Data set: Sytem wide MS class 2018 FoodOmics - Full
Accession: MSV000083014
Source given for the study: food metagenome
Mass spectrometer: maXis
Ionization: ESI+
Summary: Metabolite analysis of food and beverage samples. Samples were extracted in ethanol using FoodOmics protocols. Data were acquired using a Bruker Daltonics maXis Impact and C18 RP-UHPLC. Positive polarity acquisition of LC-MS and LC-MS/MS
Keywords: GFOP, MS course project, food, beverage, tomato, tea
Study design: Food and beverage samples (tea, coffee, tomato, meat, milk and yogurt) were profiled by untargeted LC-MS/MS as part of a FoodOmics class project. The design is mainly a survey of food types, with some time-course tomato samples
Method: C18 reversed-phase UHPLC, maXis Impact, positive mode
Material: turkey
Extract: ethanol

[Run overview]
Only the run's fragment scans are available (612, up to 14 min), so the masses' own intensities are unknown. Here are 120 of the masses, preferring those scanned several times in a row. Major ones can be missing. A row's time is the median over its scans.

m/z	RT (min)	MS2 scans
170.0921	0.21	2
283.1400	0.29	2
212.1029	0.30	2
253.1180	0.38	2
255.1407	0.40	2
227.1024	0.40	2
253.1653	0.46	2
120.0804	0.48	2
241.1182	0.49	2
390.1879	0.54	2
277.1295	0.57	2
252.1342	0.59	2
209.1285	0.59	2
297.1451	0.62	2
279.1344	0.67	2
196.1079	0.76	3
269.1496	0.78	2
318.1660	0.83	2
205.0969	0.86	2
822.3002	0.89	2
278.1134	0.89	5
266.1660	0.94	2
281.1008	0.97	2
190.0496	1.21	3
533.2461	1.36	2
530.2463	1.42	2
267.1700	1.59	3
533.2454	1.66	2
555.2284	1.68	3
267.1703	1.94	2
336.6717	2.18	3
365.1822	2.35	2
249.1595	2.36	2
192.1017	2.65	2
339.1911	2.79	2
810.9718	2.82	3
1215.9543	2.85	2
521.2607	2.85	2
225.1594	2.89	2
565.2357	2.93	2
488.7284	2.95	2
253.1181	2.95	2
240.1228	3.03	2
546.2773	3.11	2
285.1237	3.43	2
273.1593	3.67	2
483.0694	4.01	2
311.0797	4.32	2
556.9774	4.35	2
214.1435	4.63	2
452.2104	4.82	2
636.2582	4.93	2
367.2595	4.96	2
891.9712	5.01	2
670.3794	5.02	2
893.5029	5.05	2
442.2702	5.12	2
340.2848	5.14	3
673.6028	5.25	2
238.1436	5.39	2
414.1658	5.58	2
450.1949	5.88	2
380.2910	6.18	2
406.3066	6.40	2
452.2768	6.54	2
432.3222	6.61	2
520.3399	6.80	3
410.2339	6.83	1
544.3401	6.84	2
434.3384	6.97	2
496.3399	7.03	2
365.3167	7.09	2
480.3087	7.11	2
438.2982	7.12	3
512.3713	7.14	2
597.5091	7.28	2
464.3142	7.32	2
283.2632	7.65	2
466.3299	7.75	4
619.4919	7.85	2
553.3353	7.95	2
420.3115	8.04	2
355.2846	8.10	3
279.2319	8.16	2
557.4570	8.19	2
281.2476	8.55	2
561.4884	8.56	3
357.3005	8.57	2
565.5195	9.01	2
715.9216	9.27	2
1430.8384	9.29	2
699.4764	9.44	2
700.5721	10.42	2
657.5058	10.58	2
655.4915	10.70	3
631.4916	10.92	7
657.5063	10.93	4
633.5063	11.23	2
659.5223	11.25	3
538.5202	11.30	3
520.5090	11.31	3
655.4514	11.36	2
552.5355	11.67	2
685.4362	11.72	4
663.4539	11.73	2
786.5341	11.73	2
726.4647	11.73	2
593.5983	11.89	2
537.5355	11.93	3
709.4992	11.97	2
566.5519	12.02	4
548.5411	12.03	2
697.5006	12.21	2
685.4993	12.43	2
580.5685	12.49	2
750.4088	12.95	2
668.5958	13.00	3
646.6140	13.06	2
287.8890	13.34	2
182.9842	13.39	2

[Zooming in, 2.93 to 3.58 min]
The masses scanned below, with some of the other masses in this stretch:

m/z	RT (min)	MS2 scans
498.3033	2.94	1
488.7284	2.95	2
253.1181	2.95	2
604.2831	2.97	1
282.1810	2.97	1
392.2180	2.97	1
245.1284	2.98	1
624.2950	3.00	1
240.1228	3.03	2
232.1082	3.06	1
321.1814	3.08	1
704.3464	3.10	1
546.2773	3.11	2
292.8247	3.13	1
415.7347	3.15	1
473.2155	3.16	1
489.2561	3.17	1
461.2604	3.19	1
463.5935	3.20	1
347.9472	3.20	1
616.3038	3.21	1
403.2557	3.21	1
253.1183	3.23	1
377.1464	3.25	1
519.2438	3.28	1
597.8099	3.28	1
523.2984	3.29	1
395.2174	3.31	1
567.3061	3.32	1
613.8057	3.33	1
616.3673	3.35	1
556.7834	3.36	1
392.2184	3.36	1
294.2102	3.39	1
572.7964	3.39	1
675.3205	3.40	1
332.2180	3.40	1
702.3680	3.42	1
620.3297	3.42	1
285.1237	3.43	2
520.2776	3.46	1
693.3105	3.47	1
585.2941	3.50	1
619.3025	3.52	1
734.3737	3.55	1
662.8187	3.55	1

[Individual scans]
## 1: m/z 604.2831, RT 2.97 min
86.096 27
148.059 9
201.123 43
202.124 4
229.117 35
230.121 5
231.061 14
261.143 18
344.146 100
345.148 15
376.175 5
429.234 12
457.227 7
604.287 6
Likely formula C25H41N5O12 ([M+H]+, ion C25H42N5O12+).
Annotated peaks:
  86.096 C5H12N+
  148.059 C5H10NO4+
  201.123 C9H17N2O3+
  229.117 C10H17N2O4+
  231.061 C8H11N2O6+
  261.143 C11H21N2O5+
  344.146 C16H24O8+•
  376.175 C20H26NO6+
  604.287 precursor
Structure candidates for C25H41N5O12 [M+H]+, most likely first:
  CCC(C)C(N)C(=O)NC(CC(=O)O)C(=O)NC(CC(=O)O)C(=O)NC(C(=O)NC(CCC(=O)O)C(=O)O)C(C)CC (in silico), p=0.07
  CCC(C)C(NC(=O)C(CC(=O)O)NC(=O)C(CC(=O)O)NC(=O)C(N)CC(C)C)C(=O)NC(CCC(=O)O)C(=O)O (in silico), p=0.05
  something else, p=0.88

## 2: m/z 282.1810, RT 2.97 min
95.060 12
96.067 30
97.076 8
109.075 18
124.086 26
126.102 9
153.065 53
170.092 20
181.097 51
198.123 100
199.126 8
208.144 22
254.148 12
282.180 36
Tentative composition C14H24N3O3+.
Annotated peaks:
  95.060 C5H7N2+
  97.076 C5H9N2+
  109.075 C6H9N2+
  124.086 C6H10N3+
  126.102 C6H12N3+
  153.065 C7H9N2O2+
  170.092 C7H12N3O2+
  181.097 C9H13N2O2+
  198.123 C9H16N3O2+ loss of C5H8O
  208.144 C11H18N3O+ loss of C3H6O2
  282.180 precursor
Structure candidates for C14H23N3O3 [M+H]+, most likely first:
  CCCCC(=O)NC(Cc1cncn1C)C(=O)OCC (in silico), p=0.13
  something else, p=0.87

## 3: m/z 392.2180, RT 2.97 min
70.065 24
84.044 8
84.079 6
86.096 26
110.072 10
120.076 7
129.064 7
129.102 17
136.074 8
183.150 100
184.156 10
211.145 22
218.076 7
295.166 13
Likely formula C20H29N3O5 ([M+H]+, ion C20H30N3O5+).
Annotated peaks:
  70.065 C4H8N+
  84.044 C4H6NO+
  86.096 C5H12N+
  110.072 C5H8N3+
  120.076 C3H10N3O2+
  129.102 C6H13N2O+
  183.150 C10H19N2O+
  211.145 C11H19N2O2+
  218.076 C7H12N3O5+
  295.166 C15H23N2O4+ loss of C5H7NO
Structure candidates for C20H29N3O5 [M+H]+, most likely first:
  Pro-Ile-Tyr, CCC(C)C(NC(=O)C1CCCN1)C(=O)NC(Cc1ccc(O)cc1)C(=O)O, p=0.25
  Pro-Leu-Tyr, CC(C)CC(NC(=O)C1CCCN1)C(=O)NC(Cc1ccc(O)cc1)C(=O)O, p=0.06
  something else, p=0.69

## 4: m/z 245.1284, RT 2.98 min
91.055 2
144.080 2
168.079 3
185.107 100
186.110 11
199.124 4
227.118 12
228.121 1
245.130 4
Composition C14H17N2O2+; not identified further.
Annotated peaks:
  185.107 C12H13N2+ loss of C2H4O2
  227.118 C14H15N2O+ loss of H2O
  245.130 precursor

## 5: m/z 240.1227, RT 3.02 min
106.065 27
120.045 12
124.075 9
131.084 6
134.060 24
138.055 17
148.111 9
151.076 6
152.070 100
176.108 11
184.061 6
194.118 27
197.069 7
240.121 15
Likely formula C12H17NO4 ([M+H]+, ion C12H18NO4+).
Annotated peaks:
  106.065 C7H8N+
  124.075 C7H10NO+
  131.084 C10H11+
  134.060 C8H8NO+
  138.055 C7H8NO2+
  148.111 C10H14N+ loss of C2H4O4
  151.076 C9H11O2+ loss of C3H7NO2
  152.070 C8H10NO2+ loss of C4H8O2
  194.118 C11H16NO2+ loss of CH2O2
  240.121 precursor
Structure candidates for C12H17NO4 [M+H]+, most likely first:
  CC1=C(C(=O)O)C(C(C)C)C(C(=O)O)=C(C)N1, p=0.15
  CCCC1C(C(=O)O)=C(C)NC(C)=C1C(=O)O, p=0.10
  something else, p=0.75

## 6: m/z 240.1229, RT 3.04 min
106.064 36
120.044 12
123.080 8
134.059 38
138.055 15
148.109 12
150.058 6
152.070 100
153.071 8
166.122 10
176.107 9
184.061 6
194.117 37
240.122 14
Likely formula C12H17NO4 ([M+H]+, ion C12H18NO4+).
Annotated peaks:
  106.064 C7H8N+
  120.044 C7H6NO+
  123.080 C8H11O+
  134.059 C8H8NO+
  138.055 C7H8NO2+
  152.070 C8H10NO2+ loss of C4H8O2
  166.122 C10H16NO+ loss of C2H2O3
  176.107 C11H14NO+ loss of CH2O2 + H2O
  184.061 C8H10NO4+ loss of C4H8
  194.117 C11H16NO2+ loss of CH2O2
  240.122 precursor
Structure candidates for C12H17NO4 [M+H]+, most likely first:
  CC1=C(C(=O)O)C(C(C)C)C(C(=O)O)=C(C)N1, p=0.15
  CCCC1C(C(=O)O)=C(C)NC(C)=C1C(=O)O, p=0.10
  something else, p=0.75

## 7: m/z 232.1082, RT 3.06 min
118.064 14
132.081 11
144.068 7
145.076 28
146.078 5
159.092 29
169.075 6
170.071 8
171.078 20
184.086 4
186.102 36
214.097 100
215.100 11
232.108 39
Likely formula C12H13N3O2 ([M+H]+, ion C12H14N3O2+).
Annotated peaks:
  118.064 C8H8N+
  132.081 C9H10N+
  145.076 C9H9N2+ loss of C3H5NO2
  159.092 C10H11N2+ loss of C2H3NO2
  169.075 C11H9N2+ loss of CH5NO2
  170.071 C10H8N3+ loss of C2H6O2
  171.078 C10H9N3+•
  184.086 C11H10N3+ loss of CH4O2
  186.102 C11H12N3+ loss of CH2O2
  214.097 C12H12N3O+ loss of H2O
  232.108 precursor
Structure candidates for C12H13N3O2 [M+H]+, most likely first:
  Cc1nc2c([nH]1)CCCc1[nH]cc(C(=O)O)c1-2, p=0.06
  4-Formylaminoantipyrine, Cc1c(NC=O)c(=O)n(-c2ccccc2)n1C, p=0.06
  something else, p=0.88

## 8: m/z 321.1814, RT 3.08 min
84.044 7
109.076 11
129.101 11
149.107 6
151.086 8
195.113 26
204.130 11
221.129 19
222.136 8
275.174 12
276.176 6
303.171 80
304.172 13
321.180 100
Likely formula C17H24N2O4 ([M+H]+, ion C17H25N2O4+).

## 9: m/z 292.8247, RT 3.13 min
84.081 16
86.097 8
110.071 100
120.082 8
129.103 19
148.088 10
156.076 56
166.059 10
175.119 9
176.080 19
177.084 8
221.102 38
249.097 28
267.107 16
Fragments with one fitting formula: 86.097 C5H12N+.

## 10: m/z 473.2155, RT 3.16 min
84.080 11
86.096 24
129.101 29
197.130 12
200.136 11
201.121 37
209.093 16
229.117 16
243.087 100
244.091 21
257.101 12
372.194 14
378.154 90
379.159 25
Fragments with one fitting formula: 86.096 C5H12N+, 84.080 C5H10N+.

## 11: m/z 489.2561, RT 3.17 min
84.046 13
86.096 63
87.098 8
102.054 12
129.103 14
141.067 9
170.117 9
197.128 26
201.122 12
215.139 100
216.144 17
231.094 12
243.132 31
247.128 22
Tentative composition C21H37N4O9+.
Annotated peaks:
  86.096 C5H12N+
  102.054 C4H8NO2+
  170.117 C9H16NO2+
  197.128 C10H17N2O2+
  201.122 C9H17N2O3+
  215.139 C10H19N2O3+
  231.094 C4H15N4O7+
  247.128 C10H19N2O5+

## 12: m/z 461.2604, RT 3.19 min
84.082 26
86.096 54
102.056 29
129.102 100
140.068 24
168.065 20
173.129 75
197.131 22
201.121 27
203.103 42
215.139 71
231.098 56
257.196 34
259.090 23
Fragments with one fitting formula: 168.065 C8H10NO3+, 129.102 C6H13N2O+, 86.096 C5H12N+.

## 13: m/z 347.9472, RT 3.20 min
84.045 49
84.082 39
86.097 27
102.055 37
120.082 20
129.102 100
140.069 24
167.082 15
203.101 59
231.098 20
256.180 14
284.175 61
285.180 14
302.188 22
Fragments with one fitting formula: 129.102 C6H13N2O+, 102.055 C4H8NO2+, 86.097 C5H12N+.

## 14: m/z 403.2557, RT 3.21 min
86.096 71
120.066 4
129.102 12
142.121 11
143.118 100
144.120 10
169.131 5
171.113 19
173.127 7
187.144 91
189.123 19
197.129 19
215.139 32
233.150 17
Likely formula C18H34N4O6 ([M+H]+, ion C18H35N4O6+).
Annotated peaks:
  86.096 C5H12N+
  120.066 C4H10NO3+
  129.102 C6H13N2O+
  142.121 C8H16NO+
  143.118 C7H15N2O+
  171.113 C8H15N2O2+
  173.127 C8H17N2O2+
  187.144 C9H19N2O2+
  189.123 C8H17N2O3+
  197.129 C10H17N2O2+
  215.139 C10H19N2O3+
  233.150 C10H21N2O4+

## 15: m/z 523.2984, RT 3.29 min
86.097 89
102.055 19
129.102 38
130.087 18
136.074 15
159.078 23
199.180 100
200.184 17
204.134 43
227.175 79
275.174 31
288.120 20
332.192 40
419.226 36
Fragments with one fitting formula: 129.102 C6H13N2O+, 86.097 C5H12N+.

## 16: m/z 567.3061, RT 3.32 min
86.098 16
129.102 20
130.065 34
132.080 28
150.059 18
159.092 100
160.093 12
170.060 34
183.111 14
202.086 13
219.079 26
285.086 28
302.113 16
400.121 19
Fragments with one fitting formula: 159.092 C10H11N2+, 130.065 C9H8N+, 129.102 C6H13N2O+.

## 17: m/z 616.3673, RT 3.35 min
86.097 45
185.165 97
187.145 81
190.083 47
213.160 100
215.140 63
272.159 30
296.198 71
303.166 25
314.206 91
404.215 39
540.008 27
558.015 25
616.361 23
Fragments with one fitting formula: 86.097 C5H12N+.

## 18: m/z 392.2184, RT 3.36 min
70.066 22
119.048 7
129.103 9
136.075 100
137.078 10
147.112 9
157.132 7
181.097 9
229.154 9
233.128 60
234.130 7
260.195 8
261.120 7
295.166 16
Likely formula C20H29N3O5 ([M+H]+, ion C20H30N3O5+).
Annotated peaks:
  70.066 C4H8N+
  119.048 C8H7O+
  136.075 C8H10NO+
  147.112 C6H15N2O2+
  181.097 C9H13N2O2+
  229.154 C11H21N2O3+
  233.128 C13H17N2O2+
  295.166 C15H23N2O4+ loss of C5H7NO
Structure candidates for C20H29N3O5 [M+H]+, most likely first:
  Pro-Tyr-Ile, CCC(C)C(NC(=O)C(Cc1ccc(O)cc1)NC(=O)C1CCCN1)C(=O)O, p=0.19
  Tyr-Pro-Leu, CC(C)CC(NC(=O)C1CCCN1C(=O)C(N)Cc1ccc(O)cc1)C(=O)O, p=0.13
  Pro-Tyr-Leu, CC(C)CC(NC(=O)C(Cc1ccc(O)cc1)NC(=O)C1CCCN1)C(=O)O, p=0.10
  Tyr-Pro-Ile, CCC(C)C(NC(=O)C1CCCN1C(=O)C(N)Cc1ccc(O)cc1)C(=O)O, p=0.10
  something else, p=0.48

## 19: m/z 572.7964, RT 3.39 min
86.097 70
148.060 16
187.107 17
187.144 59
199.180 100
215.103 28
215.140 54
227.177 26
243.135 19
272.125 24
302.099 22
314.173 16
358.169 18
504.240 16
Fragments with one fitting formula: 148.060 C5H10NO4+, 86.097 C5H12N+.

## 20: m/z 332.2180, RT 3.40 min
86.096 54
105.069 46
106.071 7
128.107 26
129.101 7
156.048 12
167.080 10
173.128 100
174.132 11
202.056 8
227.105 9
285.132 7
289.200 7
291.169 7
Tentative composition C15H30N3O5+.
Annotated peaks:
  86.096 C5H12N+
  105.069 C8H9+
  128.107 C7H14NO+
  129.101 C6H13N2O+
  167.080 C8H11N2O2+
  173.128 C8H17N2O2+
Structure candidates for C15H29N3O5 [M+H]+, most likely first:
  Ser-Ile-Ile, CCC(C)C(NC(=O)C(NC(=O)C(N)CO)C(C)CC)C(=O)O, p=0.13
  Ser-Ile-Leu, CCC(C)C(NC(=O)C(N)CO)C(=O)NC(CC(C)C)C(=O)O, p=0.09
  Ser-Leu-Leu, CC(C)CC(NC(=O)C(CC(C)C)NC(=O)C(N)CO)C(=O)O, p=0.09
  Leu-Ser-Ile, CCC(C)C(NC(=O)C(CO)NC(=O)C(N)CC(C)C)C(=O)O, p=0.05
  Ser-Leu-Ile, CCC(C)C(NC(=O)C(CC(C)C)NC(=O)C(N)CO)C(=O)O, p=0.04
  something else, p=0.60

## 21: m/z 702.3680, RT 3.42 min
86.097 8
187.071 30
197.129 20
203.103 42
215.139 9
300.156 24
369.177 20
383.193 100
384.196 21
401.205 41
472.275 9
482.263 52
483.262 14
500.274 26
Tentative composition C30H52N7O12+. This ion alone may not settle the call.
Annotated peaks:
  187.071 C7H11N2O4+
  215.139 C10H19N2O3+
  482.263 C27H36N3O5+
  500.274 C27H38N3O6+

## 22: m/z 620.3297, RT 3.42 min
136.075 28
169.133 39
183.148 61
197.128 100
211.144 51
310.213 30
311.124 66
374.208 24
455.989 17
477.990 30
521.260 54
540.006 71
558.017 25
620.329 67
Likely formula C30H45N5O9 ([M+H]+, ion C30H46N5O9+). Class: Polypeptides.
Annotated peaks:
  136.075 C8H10NO+
  169.133 C9H17N2O+
  183.148 C10H19N2O+
  197.128 C10H17N2O2+
  211.144 C11H19N2O2+
  311.124 C14H19N2O6+
  374.208 C22H30O5+•
  521.260 C25H37N4O8+ loss of C5H9NO
  620.329 precursor
Structure candidates for C30H45N5O9 [M+H]+, most likely first:
  CC(C)CC(NC(=O)C1CCCN1C(=O)C(N)C(C)C)C(=O)NC(Cc1ccc(O)cc1)C(=O)NC(CCC(=O)O)C(=O)O (in silico), p=0.09
  CCC(C)C(NC(=O)C1CCCN1C(=O)C(N)C(C)C)C(=O)NC(Cc1ccc(O)cc1)C(=O)NC(CCC(=O)O)C(=O)O (in silico), p=0.06
  something else, p=0.85

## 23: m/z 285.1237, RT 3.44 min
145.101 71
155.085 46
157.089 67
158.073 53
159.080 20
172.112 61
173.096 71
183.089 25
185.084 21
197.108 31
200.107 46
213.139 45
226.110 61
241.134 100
Tentative composition C16H17N2O3+.
Annotated peaks:
  145.101 C11H13+
  155.085 C12H11+
  157.089 C11H11N+•
  158.073 C11H10O+•
  159.080 C11H11O+
  172.112 C12H14N+
  173.096 C12H13O+
  183.089 C9H13NO3+•
  200.107 C13H14NO+ loss of C3H3NO2
  213.139 C14H17N2+ loss of C2O3
  226.110 C14H14N2O+•
  241.134 C15H17N2O+ loss of CO2

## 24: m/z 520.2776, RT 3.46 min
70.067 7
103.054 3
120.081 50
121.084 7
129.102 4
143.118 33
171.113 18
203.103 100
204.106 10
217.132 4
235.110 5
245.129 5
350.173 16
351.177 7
Likely formula C25H37N5O7 ([M+H]+, ion C25H38N5O7+). Class: Polypeptides.
Annotated peaks:
  120.081 C8H10N+
  143.118 C7H15N2O+
  171.113 C8H15N2O2+
  203.103 C8H15N2O4+
  350.173 C19H26O6+•

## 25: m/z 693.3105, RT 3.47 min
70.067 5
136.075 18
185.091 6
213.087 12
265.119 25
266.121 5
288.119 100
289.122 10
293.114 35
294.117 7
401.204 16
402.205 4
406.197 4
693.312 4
Likely formula C31H44N6O12 ([M+H]+, ion C31H45N6O12+). Class: Polypeptides.
Annotated peaks:
  136.075 C8H10NO+
  185.091 C8H13N2O3+
  288.119 C11H18N3O6+
  293.114 C15H13N6O+
  406.197 C20H28N3O6+
  693.312 precursor

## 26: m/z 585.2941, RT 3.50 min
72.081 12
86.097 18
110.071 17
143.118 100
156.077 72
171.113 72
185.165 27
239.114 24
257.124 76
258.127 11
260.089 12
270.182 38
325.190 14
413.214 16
Fragments with one fitting formula: 171.113 C8H15N2O2+, 143.118 C7H15N2O+, 110.071 C5H8N3+.

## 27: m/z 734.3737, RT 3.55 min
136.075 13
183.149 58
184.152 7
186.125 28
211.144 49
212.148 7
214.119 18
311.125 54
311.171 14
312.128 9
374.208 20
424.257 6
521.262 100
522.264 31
Likely formula C34H51N7O11 ([M+H]+, ion C34H52N7O11+).
Annotated peaks:
  136.075 C8H10NO+
  183.149 C10H19N2O+
  211.144 C11H19N2O2+
  311.125 C15H15N6O2+
  311.171 C14H23N4O4+
  374.208 C21H24N7+

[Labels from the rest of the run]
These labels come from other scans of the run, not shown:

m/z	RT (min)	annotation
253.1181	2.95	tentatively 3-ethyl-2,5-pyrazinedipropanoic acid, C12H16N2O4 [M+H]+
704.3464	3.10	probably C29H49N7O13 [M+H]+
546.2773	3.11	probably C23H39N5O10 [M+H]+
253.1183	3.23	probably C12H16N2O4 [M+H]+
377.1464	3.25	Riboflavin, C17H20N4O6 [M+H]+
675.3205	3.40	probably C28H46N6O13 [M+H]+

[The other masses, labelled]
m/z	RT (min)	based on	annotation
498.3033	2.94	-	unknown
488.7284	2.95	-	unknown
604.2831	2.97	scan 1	probably C25H41N5O12 [M+H]+
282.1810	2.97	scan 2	tentatively C14H24N3O3+
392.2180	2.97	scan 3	probably C20H29N3O5 [M+H]+
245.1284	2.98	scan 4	C14H17N2O2+
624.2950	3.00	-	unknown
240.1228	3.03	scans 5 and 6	probably C12H17NO4 [M+H]+
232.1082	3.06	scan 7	probably C12H13N3O2 [M+H]+
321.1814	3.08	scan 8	probably C17H24N2O4 [M+H]+
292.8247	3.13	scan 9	unknown
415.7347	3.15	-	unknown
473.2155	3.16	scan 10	unknown
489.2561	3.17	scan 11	tentatively C21H37N4O9+
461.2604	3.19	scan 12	unknown
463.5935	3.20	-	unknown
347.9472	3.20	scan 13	unknown
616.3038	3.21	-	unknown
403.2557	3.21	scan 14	probably C18H34N4O6 [M+H]+
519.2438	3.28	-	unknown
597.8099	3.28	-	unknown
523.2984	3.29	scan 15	unknown
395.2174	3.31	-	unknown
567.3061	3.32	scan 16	unknown
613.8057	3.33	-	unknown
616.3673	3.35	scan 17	unknown
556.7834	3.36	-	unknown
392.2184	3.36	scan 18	probably C20H29N3O5 [M+H]+
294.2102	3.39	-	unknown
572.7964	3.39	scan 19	unknown
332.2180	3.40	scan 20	tentatively C15H30N3O5+
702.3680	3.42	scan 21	tentatively C30H52N7O12+
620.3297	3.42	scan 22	probably C30H45N5O9 [M+H]+
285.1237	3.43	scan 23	tentatively C16H17N2O3+
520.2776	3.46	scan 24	probably C25H37N5O7 [M+H]+
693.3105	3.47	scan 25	probably C31H44N6O12 [M+H]+
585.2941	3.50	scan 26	unknown
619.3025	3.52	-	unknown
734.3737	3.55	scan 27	probably C34H51N7O11 [M+H]+
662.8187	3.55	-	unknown